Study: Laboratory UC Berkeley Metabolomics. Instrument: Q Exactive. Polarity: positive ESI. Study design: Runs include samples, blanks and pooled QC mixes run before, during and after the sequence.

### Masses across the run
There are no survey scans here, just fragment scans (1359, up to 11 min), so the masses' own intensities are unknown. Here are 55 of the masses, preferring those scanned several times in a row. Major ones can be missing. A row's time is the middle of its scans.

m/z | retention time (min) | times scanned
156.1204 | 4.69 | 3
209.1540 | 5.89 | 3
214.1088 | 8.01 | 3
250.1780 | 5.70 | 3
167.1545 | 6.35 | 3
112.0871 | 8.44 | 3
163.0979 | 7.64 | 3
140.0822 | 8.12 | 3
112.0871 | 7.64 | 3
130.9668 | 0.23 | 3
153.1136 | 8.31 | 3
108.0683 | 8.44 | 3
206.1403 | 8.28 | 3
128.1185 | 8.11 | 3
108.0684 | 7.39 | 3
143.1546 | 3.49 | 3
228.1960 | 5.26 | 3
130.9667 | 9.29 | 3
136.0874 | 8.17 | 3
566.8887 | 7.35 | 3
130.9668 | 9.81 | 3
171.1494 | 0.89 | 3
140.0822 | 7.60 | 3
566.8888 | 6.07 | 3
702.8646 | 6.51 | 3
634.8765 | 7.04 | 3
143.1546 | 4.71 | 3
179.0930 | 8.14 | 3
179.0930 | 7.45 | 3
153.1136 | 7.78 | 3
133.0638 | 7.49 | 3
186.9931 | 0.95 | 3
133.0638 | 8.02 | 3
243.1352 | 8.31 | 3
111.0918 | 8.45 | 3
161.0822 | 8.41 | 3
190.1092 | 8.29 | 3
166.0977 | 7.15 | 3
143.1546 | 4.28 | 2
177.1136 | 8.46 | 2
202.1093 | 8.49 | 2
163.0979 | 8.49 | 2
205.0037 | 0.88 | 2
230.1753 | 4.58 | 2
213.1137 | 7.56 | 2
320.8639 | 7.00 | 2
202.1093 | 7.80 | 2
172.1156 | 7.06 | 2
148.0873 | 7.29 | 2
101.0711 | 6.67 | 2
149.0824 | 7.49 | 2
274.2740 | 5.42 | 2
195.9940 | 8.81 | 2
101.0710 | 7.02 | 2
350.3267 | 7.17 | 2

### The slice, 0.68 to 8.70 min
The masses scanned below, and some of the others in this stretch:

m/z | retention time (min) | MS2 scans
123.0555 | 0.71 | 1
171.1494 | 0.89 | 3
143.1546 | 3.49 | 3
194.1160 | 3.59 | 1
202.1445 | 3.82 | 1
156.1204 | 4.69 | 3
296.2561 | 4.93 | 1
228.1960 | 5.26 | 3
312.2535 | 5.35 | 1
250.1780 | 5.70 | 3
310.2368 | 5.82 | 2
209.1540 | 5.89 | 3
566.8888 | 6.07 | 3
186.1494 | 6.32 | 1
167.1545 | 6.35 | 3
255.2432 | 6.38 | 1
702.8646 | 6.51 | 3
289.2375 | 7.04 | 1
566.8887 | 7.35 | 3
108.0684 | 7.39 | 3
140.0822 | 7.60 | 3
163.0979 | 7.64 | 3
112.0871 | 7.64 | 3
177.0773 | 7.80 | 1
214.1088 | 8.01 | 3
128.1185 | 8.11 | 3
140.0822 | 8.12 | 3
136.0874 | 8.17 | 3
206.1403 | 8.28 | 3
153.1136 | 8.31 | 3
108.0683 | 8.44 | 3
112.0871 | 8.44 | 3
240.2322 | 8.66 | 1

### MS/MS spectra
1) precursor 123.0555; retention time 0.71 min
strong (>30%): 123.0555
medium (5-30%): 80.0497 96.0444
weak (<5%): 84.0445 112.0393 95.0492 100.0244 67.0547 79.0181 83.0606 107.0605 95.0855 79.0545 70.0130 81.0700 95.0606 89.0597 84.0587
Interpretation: Best structure, with high confidence: Nicotinamide, NC(=O)c1cccnc1 (C6H6N2O, [M+H]+). Confidence 0.90.
Possible structures for C6H6N2O [M+H]+ (probability): Nicotinamide, NC(=O)c1cccnc1 (90%) | something else (10%)
Peak formulas, by exact mass: m/z 67.0547 C5H7+ loss of CN2O | m/z 79.0181 C5H3O+ loss of CH4N2 | m/z 80.0497 C5H6N+ loss of HNCO | m/z 84.0445 C4H6NO+ loss of C2HN | m/z 95.0606 C5H7N2+ loss of CO | m/z 96.0444 C5H6NO+ loss of HCN | m/z 123.0555 C6H7N2O+ precursor

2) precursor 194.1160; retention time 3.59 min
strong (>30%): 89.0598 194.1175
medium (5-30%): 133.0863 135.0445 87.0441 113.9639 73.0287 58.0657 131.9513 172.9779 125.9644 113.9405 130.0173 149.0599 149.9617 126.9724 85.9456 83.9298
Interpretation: Composition C9H17NNaO2+; not identified further. This ion alone may not settle the call. Confidence 0.90.
Peak formulas, by exact mass: m/z 58.0657 C3H8N+ | m/z 73.0287 C3H5O2+ | m/z 87.0441 C4H7O2+ | m/z 194.1175 C9H17NNaO2+ precursor

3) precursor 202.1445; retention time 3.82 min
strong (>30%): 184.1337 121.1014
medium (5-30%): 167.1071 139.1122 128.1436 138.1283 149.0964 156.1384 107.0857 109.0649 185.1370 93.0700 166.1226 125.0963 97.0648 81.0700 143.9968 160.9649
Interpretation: Composition C10H20NO3+; not identified further. Confidence 0.95.
Peak formulas, by exact mass: m/z 81.0700 C6H9+ | m/z 93.0700 C7H9+ | m/z 97.0648 C6H9O+ | m/z 107.0857 C8H11+ | m/z 109.0649 C7H9O+ | m/z 121.1014 C9H13+ | m/z 125.0963 C8H13O+ loss of C2H7NO2 | m/z 128.1436 C8H18N+ loss of C2H2O3 | m/z 138.1283 C9H16N+ loss of CH2O2 + H2O | m/z 139.1122 C9H15O+ loss of CH5NO2 | m/z 149.0964 C10H13O+ loss of 2 H2O + NH3 | m/z 156.1384 C9H18NO+ loss of CH2O2 | m/z 166.1226 C10H16NO+ loss of 2 H2O | m/z 167.1071 C10H15O2+ loss of H2O + NH3 | m/z 184.1337 C10H18NO2+ loss of H2O

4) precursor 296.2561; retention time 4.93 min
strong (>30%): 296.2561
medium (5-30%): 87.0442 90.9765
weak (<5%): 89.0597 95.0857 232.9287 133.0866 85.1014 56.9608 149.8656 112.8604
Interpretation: Composition C16H35NNaO2+; not identified further. This ion alone may not settle the call. Confidence 0.90.
Peak formulas, by exact mass: m/z 85.1014 C6H13+ | m/z 87.0442 C4H7O2+ | m/z 95.0857 C7H11+ | m/z 296.2561 C16H35NNaO2+ precursor

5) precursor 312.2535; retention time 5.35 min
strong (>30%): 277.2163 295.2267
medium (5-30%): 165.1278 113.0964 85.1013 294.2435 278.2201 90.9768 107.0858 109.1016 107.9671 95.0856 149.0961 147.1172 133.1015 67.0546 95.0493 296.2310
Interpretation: Composition C18H34NO3+; not identified further. Confidence 1.00.
Peak formulas, by exact mass: m/z 67.0546 C5H7+ | m/z 85.1013 C6H13+ | m/z 95.0493 C6H7O+ | m/z 95.0856 C7H11+ | m/z 107.0858 C8H11+ | m/z 109.1016 C8H13+ | m/z 113.0964 C7H13O+ | m/z 133.1015 C10H13+ | m/z 147.1172 C11H15+ | m/z 149.0961 C10H13O+ | m/z 165.1278 C11H17O+ | m/z 277.2163 C18H29O2+ loss of H2O + NH3 | m/z 294.2435 C18H32NO2+ loss of H2O | m/z 295.2267 C18H31O3+ loss of NH3

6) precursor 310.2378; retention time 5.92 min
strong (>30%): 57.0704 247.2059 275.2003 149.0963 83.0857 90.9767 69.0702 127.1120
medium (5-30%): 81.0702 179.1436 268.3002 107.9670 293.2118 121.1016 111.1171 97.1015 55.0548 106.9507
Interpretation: Composition C18H32NO3+; not identified further. Confidence 0.96.
Peak formulas, by exact mass: m/z 55.0548 C4H7+ | m/z 57.0704 C4H9+ | m/z 69.0702 C5H9+ | m/z 81.0702 C6H9+ | m/z 83.0857 C6H11+ | m/z 97.1015 C7H13+ | m/z 111.1171 C8H15+ | m/z 121.1016 C9H13+ | m/z 127.1120 C8H15O+ | m/z 149.0963 C10H13O+ | m/z 179.1436 C12H19O+ | m/z 247.2059 C17H27O+ loss of CH5NO2 | m/z 275.2003 C18H27O2+ loss of H2O + NH3 | m/z 293.2118 C18H29O3+ loss of NH3

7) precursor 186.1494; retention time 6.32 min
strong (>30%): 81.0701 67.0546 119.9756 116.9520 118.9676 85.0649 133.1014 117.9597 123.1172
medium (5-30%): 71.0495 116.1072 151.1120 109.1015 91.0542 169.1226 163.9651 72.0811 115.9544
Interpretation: Composition C10H20NO2+; not identified further. Confidence 1.00.
Peak formulas, by exact mass: m/z 67.0546 C5H7+ | m/z 71.0495 C4H7O+ | m/z 81.0701 C6H9+ | m/z 85.0649 C5H9O+ | m/z 91.0542 C7H7+ | m/z 109.1015 C8H13+ loss of C2H7NO2 | m/z 123.1172 C9H15+ loss of CH5NO2 | m/z 133.1014 C10H13+ loss of 2 H2O + NH3 | m/z 151.1120 C10H15O+ loss of H2O + NH3 | m/z 169.1226 C10H17O2+ loss of NH3

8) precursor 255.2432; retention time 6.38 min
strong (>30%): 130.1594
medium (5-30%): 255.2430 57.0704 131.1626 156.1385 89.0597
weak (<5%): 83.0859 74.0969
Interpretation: Likely formula C15H30N2O ([M+H]+, ion C15H31N2O+). Confidence 0.95.
Possible structures for C15H30N2O [M+H]+ (probability): 1,1-dibutyl-3-cyclohexylurea, CCCCN(CCCC)C(=O)NC1CCCCC1 (32%) | 3-cyclohexyl-1,1-bis(2-methylpropyl)urea, CC(C)CN(CC(C)C)C(=O)NC1CCCCC1 (17%) | something else (51%)
Peak formulas, by exact mass: m/z 57.0704 C4H9+ | m/z 74.0969 C4H12N+ | m/z 83.0859 C6H11+ | m/z 130.1594 C8H20N+ | m/z 156.1385 C9H18NO+ loss of C6H13N | m/z 255.2430 C15H31N2O+ precursor

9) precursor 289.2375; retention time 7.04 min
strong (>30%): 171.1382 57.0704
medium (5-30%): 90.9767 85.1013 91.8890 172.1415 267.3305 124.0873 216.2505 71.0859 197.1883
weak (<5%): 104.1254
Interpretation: Likely formula C16H32O4 ([M+H]+, ion C16H33O4+). Confidence 0.94.
Possible structures for C16H32O4 [M+H]+ (probability): 2-(2-butoxyethoxy)ethyl 2-ethylhexanoate, CCCCOCCOCCOC(=O)C(CC)CCCC (51%) | something else (49%)
Peak formulas, by exact mass: m/z 57.0704 C4H9+ | m/z 71.0859 C5H11+ | m/z 85.1013 C6H13+ | m/z 171.1382 C10H19O2+

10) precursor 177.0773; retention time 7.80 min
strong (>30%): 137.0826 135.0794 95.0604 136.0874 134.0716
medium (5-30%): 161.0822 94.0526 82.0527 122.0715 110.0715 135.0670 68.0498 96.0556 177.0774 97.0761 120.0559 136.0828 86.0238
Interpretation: Best ion formula, uncertain: C8H9N4O+. Confidence 0.85.
Peak formulas, by exact mass: m/z 68.0498 C4H6N+ | m/z 94.0526 C5H6N2+• | m/z 95.0604 C5H7N2+ loss of C3H2N2O | m/z 96.0556 C4H6N3+ loss of C4H3NO | m/z 110.0715 C5H8N3+ loss of C3HNO | m/z 120.0559 C6H6N3+ loss of C2H3NO | m/z 122.0715 C6H8N3+ loss of C2HNO | m/z 134.0716 C7H8N3+ loss of HNCO | m/z 135.0670 C6H7N4+ loss of C2H2O | m/z 135.0794 C7H9N3+• | m/z 177.0774 C8H9N4O+ precursor

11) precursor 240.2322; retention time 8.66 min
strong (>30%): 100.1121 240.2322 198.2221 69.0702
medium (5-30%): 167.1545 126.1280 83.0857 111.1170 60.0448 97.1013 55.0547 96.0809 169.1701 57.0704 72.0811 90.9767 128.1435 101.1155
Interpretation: Composition C15H30NO+; not identified further. Confidence 1.00.
Peak formulas, by exact mass: m/z 55.0547 C4H7+ | m/z 57.0704 C4H9+ | m/z 60.0448 C2H6NO+ | m/z 69.0702 C5H9+ | m/z 72.0811 C4H10N+ | m/z 83.0857 C6H11+ | m/z 96.0809 C6H10N+ | m/z 97.1013 C7H13+ | m/z 100.1121 C6H14N+ | m/z 111.1170 C8H15+ | m/z 126.1280 C8H16N+ | m/z 128.1435 C8H18N+ | m/z 198.2221 C13H28N+ loss of C2H2O | m/z 240.2322 C15H30NO+ precursor

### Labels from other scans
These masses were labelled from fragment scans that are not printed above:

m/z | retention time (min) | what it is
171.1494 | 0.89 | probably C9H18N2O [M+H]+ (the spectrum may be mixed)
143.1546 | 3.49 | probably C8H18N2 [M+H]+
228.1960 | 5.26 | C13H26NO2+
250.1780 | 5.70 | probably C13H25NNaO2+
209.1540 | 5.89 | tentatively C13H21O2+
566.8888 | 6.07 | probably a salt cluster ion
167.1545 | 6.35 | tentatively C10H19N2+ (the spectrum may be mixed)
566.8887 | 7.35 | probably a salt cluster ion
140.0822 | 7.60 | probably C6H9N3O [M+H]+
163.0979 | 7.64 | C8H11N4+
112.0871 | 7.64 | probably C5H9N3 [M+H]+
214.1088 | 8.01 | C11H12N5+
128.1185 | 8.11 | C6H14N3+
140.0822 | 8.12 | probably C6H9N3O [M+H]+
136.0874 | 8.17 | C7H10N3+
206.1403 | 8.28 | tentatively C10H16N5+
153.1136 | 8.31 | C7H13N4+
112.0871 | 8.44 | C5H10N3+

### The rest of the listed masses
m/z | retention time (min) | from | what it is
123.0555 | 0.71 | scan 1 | Nicotinamide, C6H6N2O [M+H]+
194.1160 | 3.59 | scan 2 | probably C9H17NNaO2+
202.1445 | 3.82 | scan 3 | C10H20NO3+
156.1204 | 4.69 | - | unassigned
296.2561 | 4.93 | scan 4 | probably C16H35NNaO2+
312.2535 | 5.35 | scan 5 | C18H34NO3+
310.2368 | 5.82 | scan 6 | C18H32NO3+
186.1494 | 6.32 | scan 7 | C10H20NO2+
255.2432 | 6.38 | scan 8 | probably C15H30N2O [M+H]+
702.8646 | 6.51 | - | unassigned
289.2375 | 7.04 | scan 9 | probably C16H32O4 [M+H]+
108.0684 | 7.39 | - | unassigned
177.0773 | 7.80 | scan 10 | tentatively C8H9N4O+
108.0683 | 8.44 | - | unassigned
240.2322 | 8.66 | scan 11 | C15H30NO+